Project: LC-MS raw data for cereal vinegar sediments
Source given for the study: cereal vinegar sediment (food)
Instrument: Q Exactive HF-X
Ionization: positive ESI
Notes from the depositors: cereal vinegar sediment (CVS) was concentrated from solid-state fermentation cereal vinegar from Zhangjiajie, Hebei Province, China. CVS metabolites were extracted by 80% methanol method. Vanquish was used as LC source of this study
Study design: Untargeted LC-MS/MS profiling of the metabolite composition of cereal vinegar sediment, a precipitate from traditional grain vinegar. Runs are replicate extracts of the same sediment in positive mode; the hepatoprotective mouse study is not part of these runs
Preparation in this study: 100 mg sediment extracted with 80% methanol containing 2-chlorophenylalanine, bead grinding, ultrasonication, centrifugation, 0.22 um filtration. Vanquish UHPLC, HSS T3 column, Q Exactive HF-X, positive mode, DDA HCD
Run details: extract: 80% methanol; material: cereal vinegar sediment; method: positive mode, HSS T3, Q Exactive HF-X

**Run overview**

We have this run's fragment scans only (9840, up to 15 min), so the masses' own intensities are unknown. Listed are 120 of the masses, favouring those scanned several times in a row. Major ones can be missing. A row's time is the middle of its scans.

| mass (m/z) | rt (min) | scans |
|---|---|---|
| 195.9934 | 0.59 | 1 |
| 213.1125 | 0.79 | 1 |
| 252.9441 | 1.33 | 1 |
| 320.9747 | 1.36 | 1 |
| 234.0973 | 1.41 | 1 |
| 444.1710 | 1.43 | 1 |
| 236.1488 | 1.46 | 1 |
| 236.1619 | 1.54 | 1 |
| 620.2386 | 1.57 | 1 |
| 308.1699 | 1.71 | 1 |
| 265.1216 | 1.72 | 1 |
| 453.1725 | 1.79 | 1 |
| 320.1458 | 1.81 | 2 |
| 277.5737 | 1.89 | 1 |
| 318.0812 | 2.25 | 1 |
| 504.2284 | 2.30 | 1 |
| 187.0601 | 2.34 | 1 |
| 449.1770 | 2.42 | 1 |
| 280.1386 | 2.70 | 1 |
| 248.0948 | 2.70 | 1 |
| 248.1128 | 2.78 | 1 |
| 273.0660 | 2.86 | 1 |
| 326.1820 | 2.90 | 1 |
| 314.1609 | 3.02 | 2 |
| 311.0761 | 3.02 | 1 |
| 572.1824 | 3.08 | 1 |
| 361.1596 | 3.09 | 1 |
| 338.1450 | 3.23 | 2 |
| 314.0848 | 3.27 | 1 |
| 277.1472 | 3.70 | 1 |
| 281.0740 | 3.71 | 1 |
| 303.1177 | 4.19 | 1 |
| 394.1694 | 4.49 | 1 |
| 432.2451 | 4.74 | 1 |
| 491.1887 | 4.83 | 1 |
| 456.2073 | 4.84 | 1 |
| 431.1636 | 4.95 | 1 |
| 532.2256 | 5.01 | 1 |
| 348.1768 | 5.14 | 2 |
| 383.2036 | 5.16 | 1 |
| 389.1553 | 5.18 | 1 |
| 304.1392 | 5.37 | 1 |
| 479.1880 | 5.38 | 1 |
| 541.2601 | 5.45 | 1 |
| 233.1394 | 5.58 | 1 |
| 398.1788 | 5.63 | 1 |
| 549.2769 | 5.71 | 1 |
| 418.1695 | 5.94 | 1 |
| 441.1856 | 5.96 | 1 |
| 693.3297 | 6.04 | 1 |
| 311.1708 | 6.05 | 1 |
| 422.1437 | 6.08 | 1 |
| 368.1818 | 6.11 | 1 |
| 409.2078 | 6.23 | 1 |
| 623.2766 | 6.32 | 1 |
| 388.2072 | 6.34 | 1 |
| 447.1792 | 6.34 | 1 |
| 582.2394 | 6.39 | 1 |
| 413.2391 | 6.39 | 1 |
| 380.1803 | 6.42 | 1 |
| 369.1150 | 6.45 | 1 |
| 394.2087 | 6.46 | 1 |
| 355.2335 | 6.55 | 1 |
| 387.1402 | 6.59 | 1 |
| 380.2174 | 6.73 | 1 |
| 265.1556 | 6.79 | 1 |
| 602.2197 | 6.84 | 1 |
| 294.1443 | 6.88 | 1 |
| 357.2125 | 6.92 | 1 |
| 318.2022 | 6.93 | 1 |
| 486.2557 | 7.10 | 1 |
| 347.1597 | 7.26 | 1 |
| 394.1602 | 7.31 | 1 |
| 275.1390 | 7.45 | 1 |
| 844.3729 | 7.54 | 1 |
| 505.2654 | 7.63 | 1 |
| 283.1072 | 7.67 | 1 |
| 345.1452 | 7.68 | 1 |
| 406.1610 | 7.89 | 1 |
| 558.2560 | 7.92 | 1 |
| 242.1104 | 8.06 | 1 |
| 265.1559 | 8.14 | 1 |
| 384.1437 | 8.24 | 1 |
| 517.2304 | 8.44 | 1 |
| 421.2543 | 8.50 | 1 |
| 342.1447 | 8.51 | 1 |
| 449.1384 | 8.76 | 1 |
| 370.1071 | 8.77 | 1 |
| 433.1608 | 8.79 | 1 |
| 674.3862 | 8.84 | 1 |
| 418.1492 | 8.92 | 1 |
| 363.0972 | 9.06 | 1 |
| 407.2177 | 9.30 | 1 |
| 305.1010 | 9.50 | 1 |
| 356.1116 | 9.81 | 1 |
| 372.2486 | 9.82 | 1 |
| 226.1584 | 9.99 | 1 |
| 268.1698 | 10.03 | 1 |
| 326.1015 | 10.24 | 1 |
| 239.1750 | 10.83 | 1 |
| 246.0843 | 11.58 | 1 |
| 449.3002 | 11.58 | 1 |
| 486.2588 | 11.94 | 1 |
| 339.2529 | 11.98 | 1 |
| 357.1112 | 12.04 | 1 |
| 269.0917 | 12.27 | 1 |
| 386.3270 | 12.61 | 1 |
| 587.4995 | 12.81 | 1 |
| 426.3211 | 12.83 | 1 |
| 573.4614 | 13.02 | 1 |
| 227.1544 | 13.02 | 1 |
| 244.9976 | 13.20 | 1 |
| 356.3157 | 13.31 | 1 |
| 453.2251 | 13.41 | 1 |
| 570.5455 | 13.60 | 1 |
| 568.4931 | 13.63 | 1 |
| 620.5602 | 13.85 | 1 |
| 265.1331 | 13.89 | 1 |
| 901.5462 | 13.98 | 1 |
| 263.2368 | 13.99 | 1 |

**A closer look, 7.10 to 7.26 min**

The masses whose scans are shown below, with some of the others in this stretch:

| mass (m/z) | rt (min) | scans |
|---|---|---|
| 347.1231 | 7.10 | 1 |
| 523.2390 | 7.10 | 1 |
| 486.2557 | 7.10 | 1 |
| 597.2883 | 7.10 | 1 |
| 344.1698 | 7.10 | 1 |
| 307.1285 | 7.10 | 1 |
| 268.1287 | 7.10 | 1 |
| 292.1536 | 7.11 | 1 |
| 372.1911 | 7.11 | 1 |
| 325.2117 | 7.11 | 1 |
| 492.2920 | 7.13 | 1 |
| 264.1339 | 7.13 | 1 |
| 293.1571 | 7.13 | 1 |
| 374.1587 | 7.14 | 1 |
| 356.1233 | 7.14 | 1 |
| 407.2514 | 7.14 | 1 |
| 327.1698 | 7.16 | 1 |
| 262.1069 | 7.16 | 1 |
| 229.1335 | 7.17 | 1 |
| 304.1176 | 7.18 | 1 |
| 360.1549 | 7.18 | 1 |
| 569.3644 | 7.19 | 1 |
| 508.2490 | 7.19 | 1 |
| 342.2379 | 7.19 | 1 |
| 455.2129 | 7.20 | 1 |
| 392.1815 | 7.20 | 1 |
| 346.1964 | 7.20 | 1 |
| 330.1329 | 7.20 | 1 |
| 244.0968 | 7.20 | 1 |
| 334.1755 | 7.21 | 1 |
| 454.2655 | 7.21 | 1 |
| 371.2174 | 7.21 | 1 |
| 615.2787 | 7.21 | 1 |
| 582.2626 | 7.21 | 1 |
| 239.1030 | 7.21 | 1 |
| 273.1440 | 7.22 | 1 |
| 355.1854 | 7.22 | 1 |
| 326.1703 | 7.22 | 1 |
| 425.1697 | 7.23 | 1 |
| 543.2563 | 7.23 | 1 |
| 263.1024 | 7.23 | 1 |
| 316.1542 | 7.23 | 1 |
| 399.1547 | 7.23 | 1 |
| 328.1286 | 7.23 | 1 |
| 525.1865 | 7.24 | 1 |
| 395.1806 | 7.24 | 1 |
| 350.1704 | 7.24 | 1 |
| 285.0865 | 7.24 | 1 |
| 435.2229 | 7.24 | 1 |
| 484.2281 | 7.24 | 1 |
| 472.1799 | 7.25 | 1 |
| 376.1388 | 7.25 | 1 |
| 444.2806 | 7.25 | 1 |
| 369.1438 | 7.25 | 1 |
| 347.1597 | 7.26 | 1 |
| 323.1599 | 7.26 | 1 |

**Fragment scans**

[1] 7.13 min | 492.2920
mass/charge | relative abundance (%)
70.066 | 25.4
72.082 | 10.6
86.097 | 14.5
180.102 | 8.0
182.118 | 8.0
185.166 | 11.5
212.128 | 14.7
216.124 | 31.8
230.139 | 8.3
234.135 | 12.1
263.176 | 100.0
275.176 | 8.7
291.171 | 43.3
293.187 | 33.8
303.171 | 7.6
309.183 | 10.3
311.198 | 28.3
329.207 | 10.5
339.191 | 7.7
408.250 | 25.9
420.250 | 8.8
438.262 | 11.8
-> Ion C22H42N3O9+, likely [M+H]+ of C22H41N3O9; structure open.
Structure candidates for C22H41N3O9 [M+H]+, most likely first:
CC(C)CC(NC(=O)C(NCC(=O)C(O)C(O)C(O)CO)C(C)C)C(=O)NC(C(=O)O)C(C)C (in silico) 12%
not listed 88%
Peaks:
m/z 70.066 C4H8N+
m/z 72.082 C4H10N+
m/z 86.097 C5H12N+
m/z 182.118 C10H16NO2+
m/z 185.166 C10H21N2O+
m/z 212.128 C11H18NO3+
m/z 216.124 C10H18NO4+
m/z 230.139 C11H20NO4+
m/z 234.135 C10H20NO5+
m/z 263.176 C15H23N2O2+
m/z 311.198 C16H27N2O4+
m/z 408.250 C21H34N3O5+
m/z 420.250 C22H34N3O5+
m/z 438.262 C22H36N3O6+

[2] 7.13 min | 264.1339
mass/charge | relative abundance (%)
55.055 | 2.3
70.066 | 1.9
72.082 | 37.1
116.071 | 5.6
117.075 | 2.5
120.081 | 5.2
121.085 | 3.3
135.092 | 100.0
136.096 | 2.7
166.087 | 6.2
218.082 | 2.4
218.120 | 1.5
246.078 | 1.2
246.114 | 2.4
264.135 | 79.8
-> Tentative composition C13H18N3O3+.
Peaks:
m/z 72.082 C4H10N+
m/z 116.071 C5H10NO2+
m/z 120.081 C8H10N+
m/z 135.092 C8H11N2+
m/z 166.087 C9H12NO2+
m/z 264.135 C13H18N3O3+ (precursor)

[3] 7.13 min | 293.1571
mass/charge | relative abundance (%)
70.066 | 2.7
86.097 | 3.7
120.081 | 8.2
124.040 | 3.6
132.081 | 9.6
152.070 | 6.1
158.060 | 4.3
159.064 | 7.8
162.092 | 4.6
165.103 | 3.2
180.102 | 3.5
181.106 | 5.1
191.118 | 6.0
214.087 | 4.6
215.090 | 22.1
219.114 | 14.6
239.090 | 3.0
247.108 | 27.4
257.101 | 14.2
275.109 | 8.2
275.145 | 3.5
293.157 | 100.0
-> By mass alone: 165.103 C9H13N2O+, 124.040 C6H6NO2+, 120.081 C8H10N+, 86.097 C5H12N+, 70.066 C4H8N+. No confident formula. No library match.

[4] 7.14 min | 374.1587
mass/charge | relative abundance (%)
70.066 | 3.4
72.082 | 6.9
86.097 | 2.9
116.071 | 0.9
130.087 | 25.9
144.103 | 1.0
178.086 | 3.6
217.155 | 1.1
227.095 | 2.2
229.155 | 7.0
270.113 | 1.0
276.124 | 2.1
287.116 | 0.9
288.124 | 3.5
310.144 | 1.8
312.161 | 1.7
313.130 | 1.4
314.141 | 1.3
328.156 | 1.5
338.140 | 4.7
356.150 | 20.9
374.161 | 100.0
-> Tentative composition C20H24NO6+. A better scan would help confirm this.
Structure candidates for C20H23NO6 [M+H]+, most likely first:
CCCCC1OC(CC(=O)O)Cc2cc3c(c(O)c21)C(=O)C=C(NC)C3=O 21%
CC1(O)Cc2c(O)c3c(c(O)c2CC1(C)O)C(=O)C(N1CCCC1)=CC3=O 11%
CC1(O)CC2=C(CC1O)C(=O)c1c(O)cc(N3CCCCC3)c(O)c1C2=O 9%
not listed 59%
Peaks:
m/z 70.066 C4H8N+
m/z 72.082 C4H10N+
m/z 86.097 C5H12N+
m/z 130.087 C6H12NO2+
m/z 178.086 C10H12NO2+
m/z 276.124 C15H18NO4+
m/z 288.124 C16H18NO4+
m/z 310.144 C19H20NO3+
m/z 312.161 C19H22NO3+
m/z 314.141 C18H20NO4+
m/z 328.156 C19H22NO4+
m/z 338.140 C20H20NO4+
m/z 356.150 C20H22NO5+
m/z 374.161 C20H24NO6+ (precursor)

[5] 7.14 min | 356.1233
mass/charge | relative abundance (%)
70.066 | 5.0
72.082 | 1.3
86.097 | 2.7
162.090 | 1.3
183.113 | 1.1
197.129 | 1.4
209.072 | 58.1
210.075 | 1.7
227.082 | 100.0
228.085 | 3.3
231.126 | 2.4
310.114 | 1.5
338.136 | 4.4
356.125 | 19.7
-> Mass differences fit C5H7NO3 to 227.082. Ranked ion formulas (unconfirmed): C18H18N3O5+, score 0.48; C16H20F2N3O2S+, score 0.45. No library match.

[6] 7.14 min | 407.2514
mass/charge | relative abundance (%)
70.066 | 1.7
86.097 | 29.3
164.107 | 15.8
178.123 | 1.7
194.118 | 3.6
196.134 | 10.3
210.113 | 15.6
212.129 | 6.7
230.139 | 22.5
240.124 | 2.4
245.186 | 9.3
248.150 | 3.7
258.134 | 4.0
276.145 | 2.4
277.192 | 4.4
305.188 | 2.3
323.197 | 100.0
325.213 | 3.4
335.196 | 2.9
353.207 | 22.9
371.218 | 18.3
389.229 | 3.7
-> By mass alone: 164.107 C10H14NO+, 86.097 C5H12N+. No confident formula. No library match.

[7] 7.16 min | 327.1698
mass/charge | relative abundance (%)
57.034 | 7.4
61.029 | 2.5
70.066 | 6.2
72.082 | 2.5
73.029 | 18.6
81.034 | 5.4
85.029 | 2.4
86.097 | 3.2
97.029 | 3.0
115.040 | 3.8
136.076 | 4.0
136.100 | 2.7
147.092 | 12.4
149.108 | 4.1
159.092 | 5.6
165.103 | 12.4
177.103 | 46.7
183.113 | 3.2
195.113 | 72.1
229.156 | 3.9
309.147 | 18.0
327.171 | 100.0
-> Tentative composition C19H23N2O3+.
Peaks:
m/z 57.034 C3H5O+
m/z 70.066 C4H8N+
m/z 73.029 C3H5O2+
m/z 81.034 C5H5O+
m/z 86.097 C5H12N+
m/z 97.029 C5H5O2+
m/z 115.040 C5H7O3+
m/z 136.076 C8H10NO+
m/z 147.092 C9H11N2+
m/z 149.108 C9H13N2+
m/z 159.092 C10H11N2+
m/z 165.103 C9H13N2O+
m/z 177.103 C10H13N2O+
m/z 183.113 C9H15N2O2+
m/z 195.113 C10H15N2O2+
m/z 327.171 C19H23N2O3+ (precursor)

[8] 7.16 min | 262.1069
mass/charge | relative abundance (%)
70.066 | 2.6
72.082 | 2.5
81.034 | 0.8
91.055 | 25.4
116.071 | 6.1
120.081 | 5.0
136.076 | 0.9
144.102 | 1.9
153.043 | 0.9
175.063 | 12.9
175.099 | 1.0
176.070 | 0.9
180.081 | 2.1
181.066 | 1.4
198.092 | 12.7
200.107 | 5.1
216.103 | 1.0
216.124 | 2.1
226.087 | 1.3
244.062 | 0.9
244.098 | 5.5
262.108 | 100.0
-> Ion C14H16NO4+, likely [M+H]+ of C14H15NO4; structure open.
Peaks:
m/z 70.066 C4H8N+
m/z 72.082 C4H10N+
m/z 91.055 C7H7+
m/z 116.071 C5H10NO2+
m/z 120.081 C8H10N+
m/z 175.063 C10H9NO2+•
m/z 180.081 C13H10N+
m/z 181.066 C13H9O+
m/z 198.092 C13H12NO+
m/z 200.107 C13H14NO+
m/z 226.087 C14H12NO2+
m/z 244.098 C14H14NO3+
m/z 262.108 C14H16NO4+ (precursor)

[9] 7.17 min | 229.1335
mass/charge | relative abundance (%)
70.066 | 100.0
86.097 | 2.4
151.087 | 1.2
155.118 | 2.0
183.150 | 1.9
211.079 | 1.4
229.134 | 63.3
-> Ion C14H17N2O+, likely [M+H]+ of C14H16N2O; structure open.
Structure candidates, most likely first:
Nefiracetam, Cc1cccc(C)c1NC(=O)CN1CCCC1=O as [M+H-H2O]+ 6%
(2-methyl-1H-indol-3-yl)-pyrrolidin-2-ylmethanone, Cc1[nH]c2ccccc2c1C(=O)C1CCCN1 as [M+H]+ 5%
not listed 89%
Peaks:
m/z 70.066 C4H8N+
m/z 229.134 C14H17N2O+ (precursor)

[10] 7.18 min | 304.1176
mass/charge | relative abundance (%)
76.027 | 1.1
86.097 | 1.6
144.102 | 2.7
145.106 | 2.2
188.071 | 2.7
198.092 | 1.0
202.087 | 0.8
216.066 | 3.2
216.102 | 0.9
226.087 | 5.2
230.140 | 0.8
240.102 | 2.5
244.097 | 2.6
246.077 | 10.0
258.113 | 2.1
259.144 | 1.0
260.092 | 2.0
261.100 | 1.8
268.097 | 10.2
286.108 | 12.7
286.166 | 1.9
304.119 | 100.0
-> Ion C16H18NO5+, likely [M+H]+ of C16H17NO5; structure open.
Peaks:
m/z 86.097 C5H12N+
m/z 188.071 C11H10NO2+
m/z 198.092 C13H12NO+
m/z 202.087 C12H12NO2+
m/z 216.066 C12H10NO3+
m/z 226.087 C14H12NO2+
m/z 240.102 C15H14NO2+
m/z 244.097 C14H14NO3+
m/z 246.077 C13H12NO4+
m/z 258.113 C15H16NO3+
m/z 260.092 C14H14NO4+
m/z 268.097 C16H14NO3+
m/z 286.108 C16H16NO4+
m/z 304.119 C16H18NO5+ (precursor)

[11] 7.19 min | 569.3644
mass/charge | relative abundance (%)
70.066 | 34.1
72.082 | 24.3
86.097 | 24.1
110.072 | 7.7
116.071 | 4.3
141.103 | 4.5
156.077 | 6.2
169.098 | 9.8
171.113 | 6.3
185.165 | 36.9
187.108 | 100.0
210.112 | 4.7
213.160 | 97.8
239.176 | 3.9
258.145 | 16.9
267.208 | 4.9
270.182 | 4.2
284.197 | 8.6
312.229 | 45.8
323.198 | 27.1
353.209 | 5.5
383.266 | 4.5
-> Ion C27H49N6O7+, likely [M+H]+ of C27H48N6O7; structure open. Class: Polypeptides.
Peaks:
m/z 70.066 C4H8N+
m/z 72.082 C4H10N+
m/z 86.097 C5H12N+
m/z 110.072 C5H8N3+
m/z 116.071 C5H10NO2+
m/z 141.103 C7H13N2O+
m/z 156.077 C6H10N3O2+
m/z 169.098 C8H13N2O2+
m/z 171.113 C8H15N2O2+
m/z 185.165 C10H21N2O+
m/z 187.108 C8H15N2O3+
m/z 213.160 C11H21N2O2+
m/z 258.145 C11H20N3O4+
m/z 267.208 C15H27N2O2+
m/z 270.182 C13H24N3O3+
m/z 312.229 C16H30N3O3+
m/z 323.198 C17H27N2O4+
m/z 353.209 C18H29N2O5+
m/z 383.266 C19H35N4O4+

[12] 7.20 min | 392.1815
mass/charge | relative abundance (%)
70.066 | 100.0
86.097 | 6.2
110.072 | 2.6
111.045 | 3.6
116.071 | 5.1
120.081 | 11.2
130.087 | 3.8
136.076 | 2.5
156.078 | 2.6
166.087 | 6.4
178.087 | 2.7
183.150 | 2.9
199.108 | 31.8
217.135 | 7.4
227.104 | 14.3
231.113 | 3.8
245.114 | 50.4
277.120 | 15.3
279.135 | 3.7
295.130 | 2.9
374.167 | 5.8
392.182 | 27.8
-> Ion C19H26N3O6+, likely [M+H]+ of C19H25N3O6; structure open.
Structure candidates for C19H25N3O6 [M+H]+, most likely first:
Pro-Phe-Glu, O=C(O)CCC(NC(=O)C(Cc1ccccc1)NC(=O)C1CCCN1)C(=O)O 9%
Pro-Glu-Phe, O=C(O)CCC(NC(=O)C1CCCN1)C(=O)NC(Cc1ccccc1)C(=O)O 9%
COC(=O)C(CC(=O)O)NC(=O)C1CCCN1C(=O)C(N)Cc1ccccc1 (in silico) 3%
not listed 79%
Peaks:
m/z 70.066 C4H8N+
m/z 86.097 C5H12N+
m/z 116.071 C5H10NO2+
m/z 120.081 C8H10N+
m/z 166.087 C9H12NO2+
m/z 199.108 C9H15N2O3+
m/z 217.135 C13H17N2O+
m/z 227.104 C10H15N2O4+
m/z 245.114 C10H17N2O5+
m/z 277.120 C14H17N2O4+
m/z 392.182 C19H26N3O6+ (precursor)

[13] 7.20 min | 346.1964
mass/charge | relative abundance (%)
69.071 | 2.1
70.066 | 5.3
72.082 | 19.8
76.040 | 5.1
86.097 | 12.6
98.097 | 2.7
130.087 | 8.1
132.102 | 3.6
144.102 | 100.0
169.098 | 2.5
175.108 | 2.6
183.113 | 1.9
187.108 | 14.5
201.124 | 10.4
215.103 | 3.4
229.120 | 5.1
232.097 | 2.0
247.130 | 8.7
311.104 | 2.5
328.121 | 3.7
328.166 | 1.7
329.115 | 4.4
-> Tentative composition C15H28N3O6+. A better scan would help confirm this.
Structure candidates for C15H27N3O6 [M+H]+, most likely first:
Val-Asp-Ile, CCC(C)C(NC(=O)C(CC(=O)O)NC(=O)C(N)C(C)C)C(=O)O 8%
Leu-Asp-Val, CC(C)CC(N)C(=O)NC(CC(=O)O)C(=O)NC(C(=O)O)C(C)C 4%
Asp-Leu-Val, CC(C)CC(NC(=O)C(N)CC(=O)O)C(=O)NC(C(=O)O)C(C)C 3%
not listed 85%
Peaks:
m/z 70.066 C4H8N+
m/z 72.082 C4H10N+
m/z 76.040 C2H6NO2+
m/z 86.097 C5H12N+
m/z 130.087 C6H12NO2+
m/z 144.102 C7H14NO2+
m/z 187.108 C8H15N2O3+
m/z 201.124 C9H17N2O3+
m/z 229.120 C10H17N2O4+
m/z 247.130 C10H19N2O5+

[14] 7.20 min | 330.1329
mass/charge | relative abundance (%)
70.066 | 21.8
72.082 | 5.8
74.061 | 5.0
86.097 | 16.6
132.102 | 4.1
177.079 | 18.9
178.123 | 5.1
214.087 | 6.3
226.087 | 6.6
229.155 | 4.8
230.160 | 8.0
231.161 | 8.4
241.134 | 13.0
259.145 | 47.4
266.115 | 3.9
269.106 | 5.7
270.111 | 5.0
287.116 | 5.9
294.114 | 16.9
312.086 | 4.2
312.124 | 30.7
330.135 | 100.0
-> Tentative composition C18H20NO5+.
Peaks:
m/z 70.066 C4H8N+
m/z 72.082 C4H10N+
m/z 74.061 C3H8NO+
m/z 86.097 C5H12N+
m/z 132.102 C6H14NO2+
m/z 177.079 C10H11NO2+•
m/z 178.123 C11H16NO+
m/z 214.087 C13H12NO2+
m/z 226.087 C14H12NO2+
m/z 269.106 C16H15NO3+•
m/z 287.116 C16H17NO4+•
m/z 294.114 C18H16NO3+
m/z 312.124 C18H18NO4+
m/z 330.135 C18H20NO5+ (precursor)

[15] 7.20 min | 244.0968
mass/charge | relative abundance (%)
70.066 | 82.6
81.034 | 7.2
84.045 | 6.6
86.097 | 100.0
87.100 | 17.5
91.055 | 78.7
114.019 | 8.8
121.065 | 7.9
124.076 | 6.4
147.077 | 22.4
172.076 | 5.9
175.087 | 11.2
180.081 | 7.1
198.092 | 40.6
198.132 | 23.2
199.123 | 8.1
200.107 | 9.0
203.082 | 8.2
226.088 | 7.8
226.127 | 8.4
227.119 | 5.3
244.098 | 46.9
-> Ion formula C14H14NO3+; adduct and structure open.
Peaks:
m/z 70.066 C4H8N+
m/z 81.034 C5H5O+
m/z 84.045 C4H6NO+
m/z 91.055 C7H7+
m/z 114.019 C4H4NO3+
m/z 121.065 C8H9O+
m/z 124.076 C7H10NO+
m/z 172.076 C11H10NO+
m/z 180.081 C13H10N+
m/z 198.092 C13H12NO+
m/z 200.107 C13H14NO+
m/z 226.088 C14H12NO2+
m/z 244.098 C14H14NO3+ (precursor)

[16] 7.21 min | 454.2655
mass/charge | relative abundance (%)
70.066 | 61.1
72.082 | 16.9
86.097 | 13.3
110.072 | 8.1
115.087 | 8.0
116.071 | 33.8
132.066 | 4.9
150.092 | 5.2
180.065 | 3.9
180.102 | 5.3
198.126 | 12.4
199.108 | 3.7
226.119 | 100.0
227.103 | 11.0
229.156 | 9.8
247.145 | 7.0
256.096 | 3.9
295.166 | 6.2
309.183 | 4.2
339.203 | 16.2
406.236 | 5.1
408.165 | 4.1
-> Ion C21H36N5O6+, likely [M+H]+ of C21H35N5O6; structure open. Class: Polypeptides.
Peaks:
m/z 70.066 C4H8N+
m/z 72.082 C4H10N+
m/z 86.097 C5H12N+
m/z 110.072 C5H8N3+
m/z 115.087 C5H11N2O+
m/z 116.071 C5H10NO2+
m/z 132.066 C5H10NO3+
m/z 150.092 C9H12NO+
m/z 180.102 C10H14NO2+
m/z 226.119 C10H16N3O3+
m/z 227.103 C10H15N2O4+
m/z 229.156 C11H21N2O3+
m/z 247.145 C14H19N2O2+
m/z 295.166 C15H23N2O4+
m/z 309.183 C16H25N2O4+
m/z 339.203 C16H27N4O4+

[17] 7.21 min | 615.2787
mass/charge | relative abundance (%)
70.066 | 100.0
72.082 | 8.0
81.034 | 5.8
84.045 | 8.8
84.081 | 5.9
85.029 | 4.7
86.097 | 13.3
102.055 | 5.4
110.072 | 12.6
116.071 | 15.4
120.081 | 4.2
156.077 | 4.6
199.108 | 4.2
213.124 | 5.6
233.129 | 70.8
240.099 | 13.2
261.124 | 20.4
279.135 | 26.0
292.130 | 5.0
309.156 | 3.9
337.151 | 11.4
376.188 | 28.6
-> By mass alone: 116.071 C5H10NO2+, 110.072 C5H8N3+, 102.055 C4H8NO2+, 86.097 C5H12N+, 84.081 C5H10N+, 84.045 C4H6NO+, 81.034 C5H5O+, 70.066 C4H8N+. No confident formula. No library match.

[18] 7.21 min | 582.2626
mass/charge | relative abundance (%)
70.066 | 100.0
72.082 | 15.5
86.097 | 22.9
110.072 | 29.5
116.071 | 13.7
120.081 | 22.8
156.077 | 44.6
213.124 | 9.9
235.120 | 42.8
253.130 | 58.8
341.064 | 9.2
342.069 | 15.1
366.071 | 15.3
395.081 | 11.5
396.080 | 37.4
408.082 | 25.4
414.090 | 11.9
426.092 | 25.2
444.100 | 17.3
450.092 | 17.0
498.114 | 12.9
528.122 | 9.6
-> By mass alone: 156.077 C6H10N3O2+, 120.081 C8H10N+, 116.071 C5H10NO2+, 110.072 C5H8N3+, 86.097 C5H12N+, 72.082 C4H10N+, 70.066 C4H8N+. No confident formula. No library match.

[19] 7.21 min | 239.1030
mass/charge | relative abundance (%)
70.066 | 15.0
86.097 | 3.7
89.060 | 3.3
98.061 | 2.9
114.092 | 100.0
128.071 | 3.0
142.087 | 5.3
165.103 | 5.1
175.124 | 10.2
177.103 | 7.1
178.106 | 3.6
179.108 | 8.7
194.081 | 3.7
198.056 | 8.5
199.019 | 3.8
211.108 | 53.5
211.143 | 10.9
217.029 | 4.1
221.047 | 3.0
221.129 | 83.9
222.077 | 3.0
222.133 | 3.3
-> Tentative composition C11H15N2O4+.
Peaks:
m/z 70.066 C4H8N+
m/z 114.092 C6H12NO+
m/z 142.087 C7H12NO2+
m/z 165.103 C9H13N2O+
m/z 177.103 C10H13N2O+
m/z 211.108 C10H15N2O3+

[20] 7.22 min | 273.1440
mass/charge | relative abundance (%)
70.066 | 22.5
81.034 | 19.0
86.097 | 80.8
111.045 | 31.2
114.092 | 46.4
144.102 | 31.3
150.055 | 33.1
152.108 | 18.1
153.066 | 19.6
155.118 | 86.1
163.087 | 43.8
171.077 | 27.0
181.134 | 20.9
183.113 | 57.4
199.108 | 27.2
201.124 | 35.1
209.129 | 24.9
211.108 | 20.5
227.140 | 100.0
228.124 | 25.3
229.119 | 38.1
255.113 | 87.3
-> Ion formula C12H21N2O5+; adduct and structure open. Class: Carboxylic acids and derivatives.
Peaks:
m/z 70.066 C4H8N+
m/z 81.034 C5H5O+
m/z 86.097 C5H12N+
m/z 111.045 C6H7O2+
m/z 114.092 C6H12NO+
m/z 144.102 C7H14NO2+
m/z 150.055 C8H8NO2+
m/z 152.108 C9H14NO+
m/z 153.066 C7H9N2O2+
m/z 155.118 C8H15N2O+
m/z 163.087 C9H11N2O+
m/z 171.077 C7H11N2O3+
m/z 181.134 C10H17N2O+
m/z 183.113 C9H15N2O2+
m/z 199.108 C9H15N2O3+
m/z 201.124 C9H17N2O3+
m/z 209.129 C11H17N2O2+
m/z 211.108 C10H15N2O3+
m/z 227.140 C11H19N2O3+
m/z 228.124 C11H18NO4+
m/z 229.119 C10H17N2O4+

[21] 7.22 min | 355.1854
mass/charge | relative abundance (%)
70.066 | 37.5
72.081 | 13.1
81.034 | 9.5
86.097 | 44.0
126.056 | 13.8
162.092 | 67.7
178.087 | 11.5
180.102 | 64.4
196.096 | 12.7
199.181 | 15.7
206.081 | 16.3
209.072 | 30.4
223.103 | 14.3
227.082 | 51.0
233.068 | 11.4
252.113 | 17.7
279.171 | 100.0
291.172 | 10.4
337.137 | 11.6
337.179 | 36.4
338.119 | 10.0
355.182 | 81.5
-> Mass differences fit CH2O2 + H2O to 291.172. By mass alone: 126.056 C6H8NO2+, 86.097 C5H12N+, 81.034 C5H5O+, 72.081 C4H10N+, 70.066 C4H8N+. No confident formula. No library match.

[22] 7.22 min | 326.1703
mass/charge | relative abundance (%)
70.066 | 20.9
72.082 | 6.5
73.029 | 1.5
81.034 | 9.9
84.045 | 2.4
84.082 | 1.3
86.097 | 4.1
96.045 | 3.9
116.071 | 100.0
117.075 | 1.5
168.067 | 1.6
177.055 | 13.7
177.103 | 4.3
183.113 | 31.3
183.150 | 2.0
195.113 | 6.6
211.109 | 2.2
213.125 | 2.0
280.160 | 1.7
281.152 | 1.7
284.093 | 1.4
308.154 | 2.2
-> Ion formula C15H24N3O5+; adduct and structure open. Class: Carboxylic acids and derivatives.
Structure candidates, most likely first:
Glu-Val-Pro, CC(C)C(NC(=O)C(N)CCC(=O)O)C(=O)N1CCCC1C(=O)O as [M+H-H2O]+ 10%
CC(C)C(NC(=O)C1CCC(=O)N1)C(=O)N1CCCC1C(=O)O as [M+H]+ (in silico) 7%
not listed 83%
Peaks:
m/z 70.066 C4H8N+
m/z 72.082 C4H10N+
m/z 81.034 C5H5O+
m/z 86.097 C5H12N+
m/z 116.071 C5H10NO2+
m/z 177.055 C10H9O3+
m/z 177.103 C10H13N2O+
m/z 183.113 C9H15N2O2+
m/z 195.113 C10H15N2O2+

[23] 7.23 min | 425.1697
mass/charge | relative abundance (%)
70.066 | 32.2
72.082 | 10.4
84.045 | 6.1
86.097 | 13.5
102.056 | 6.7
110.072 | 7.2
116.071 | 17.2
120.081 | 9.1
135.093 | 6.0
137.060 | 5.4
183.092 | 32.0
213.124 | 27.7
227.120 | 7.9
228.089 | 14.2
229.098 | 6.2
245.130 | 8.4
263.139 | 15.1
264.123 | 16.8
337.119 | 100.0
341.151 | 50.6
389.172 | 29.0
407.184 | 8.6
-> By mass alone: 135.093 C8H11N2+, 120.081 C8H10N+, 116.071 C5H10NO2+, 110.072 C5H8N3+, 102.056 C4H8NO2+, 86.097 C5H12N+, 84.045 C4H6NO+, 72.082 C4H10N+, 70.066 C4H8N+. No confident formula. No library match.

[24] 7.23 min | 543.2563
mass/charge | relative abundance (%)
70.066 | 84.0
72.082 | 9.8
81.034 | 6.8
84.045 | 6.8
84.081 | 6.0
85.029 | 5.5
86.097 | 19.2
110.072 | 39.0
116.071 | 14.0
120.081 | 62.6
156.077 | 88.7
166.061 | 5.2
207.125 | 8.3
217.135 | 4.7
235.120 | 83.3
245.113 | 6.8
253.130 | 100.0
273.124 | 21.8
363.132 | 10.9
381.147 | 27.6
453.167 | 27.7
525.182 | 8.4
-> By mass alone: 156.077 C6H10N3O2+, 120.081 C8H10N+, 116.071 C5H10NO2+, 110.072 C5H8N3+, 86.097 C5H12N+, 85.029 C4H5O2+, 84.081 C5H10N+, 84.045 C4H6NO+, 81.034 C5H5O+, 72.082 C4H10N+, 70.066 C4H8N+. Ranked ion formulas (unconfirmed): C26H35N6O7+, score 0.12. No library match.

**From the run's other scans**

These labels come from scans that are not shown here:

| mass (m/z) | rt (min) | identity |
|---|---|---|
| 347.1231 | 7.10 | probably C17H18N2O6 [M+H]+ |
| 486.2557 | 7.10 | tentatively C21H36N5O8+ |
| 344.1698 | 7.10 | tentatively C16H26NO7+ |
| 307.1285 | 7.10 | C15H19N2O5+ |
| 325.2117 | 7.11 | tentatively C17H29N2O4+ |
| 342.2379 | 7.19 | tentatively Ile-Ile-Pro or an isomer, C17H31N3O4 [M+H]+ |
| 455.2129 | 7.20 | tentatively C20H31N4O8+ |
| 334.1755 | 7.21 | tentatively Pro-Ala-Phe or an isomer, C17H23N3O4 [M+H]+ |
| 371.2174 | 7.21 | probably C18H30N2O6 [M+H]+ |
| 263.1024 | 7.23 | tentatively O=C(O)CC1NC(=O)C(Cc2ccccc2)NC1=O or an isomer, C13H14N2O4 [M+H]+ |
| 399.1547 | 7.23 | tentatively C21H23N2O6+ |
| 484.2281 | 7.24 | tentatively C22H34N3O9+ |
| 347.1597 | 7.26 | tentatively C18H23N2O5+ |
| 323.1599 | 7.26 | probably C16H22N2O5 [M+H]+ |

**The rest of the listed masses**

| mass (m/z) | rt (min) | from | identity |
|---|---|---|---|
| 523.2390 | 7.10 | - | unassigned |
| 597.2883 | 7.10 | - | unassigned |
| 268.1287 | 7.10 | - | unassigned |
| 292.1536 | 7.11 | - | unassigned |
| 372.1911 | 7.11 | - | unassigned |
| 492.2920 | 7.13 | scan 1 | probably C22H41N3O9 [M+H]+ |
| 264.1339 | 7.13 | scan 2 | tentatively C13H18N3O3+ |
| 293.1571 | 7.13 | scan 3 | unassigned |
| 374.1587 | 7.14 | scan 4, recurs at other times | tentatively C20H24NO6+ (perhaps background, or a peak's tail) |
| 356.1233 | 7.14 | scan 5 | unassigned |
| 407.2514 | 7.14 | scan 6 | unassigned |
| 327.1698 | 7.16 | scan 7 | tentatively C19H23N2O3+ |
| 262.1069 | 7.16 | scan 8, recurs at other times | probably C14H15NO4 [M+H]+ (perhaps background, or a peak's tail) |
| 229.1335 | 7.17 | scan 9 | probably C14H16N2O [M+H]+ |
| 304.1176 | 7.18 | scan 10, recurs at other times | probably C16H17NO5 [M+H]+ (perhaps background, or a peak's tail) |
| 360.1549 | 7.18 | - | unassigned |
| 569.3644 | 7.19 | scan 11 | probably C27H48N6O7 [M+H]+ |
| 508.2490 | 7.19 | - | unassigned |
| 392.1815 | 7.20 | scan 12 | probably C19H25N3O6 [M+H]+ |
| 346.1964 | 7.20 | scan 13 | tentatively C15H28N3O6+ |
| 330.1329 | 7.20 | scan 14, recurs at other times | tentatively C18H20NO5+ (perhaps background, or a peak's tail) |
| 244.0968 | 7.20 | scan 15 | C14H14NO3+ |
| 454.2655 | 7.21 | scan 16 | probably C21H35N5O6 [M+H]+ |
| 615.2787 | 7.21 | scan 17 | unassigned |
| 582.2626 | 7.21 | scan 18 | unassigned |
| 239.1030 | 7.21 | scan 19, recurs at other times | tentatively C11H15N2O4+ (perhaps background, or a peak's tail) |
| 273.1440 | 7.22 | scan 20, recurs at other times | C12H21N2O5+ (perhaps background, or a peak's tail) |
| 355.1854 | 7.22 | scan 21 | unassigned |
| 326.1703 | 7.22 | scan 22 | C15H24N3O5+ |
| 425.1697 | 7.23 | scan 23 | unassigned |
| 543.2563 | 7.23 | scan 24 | unassigned |
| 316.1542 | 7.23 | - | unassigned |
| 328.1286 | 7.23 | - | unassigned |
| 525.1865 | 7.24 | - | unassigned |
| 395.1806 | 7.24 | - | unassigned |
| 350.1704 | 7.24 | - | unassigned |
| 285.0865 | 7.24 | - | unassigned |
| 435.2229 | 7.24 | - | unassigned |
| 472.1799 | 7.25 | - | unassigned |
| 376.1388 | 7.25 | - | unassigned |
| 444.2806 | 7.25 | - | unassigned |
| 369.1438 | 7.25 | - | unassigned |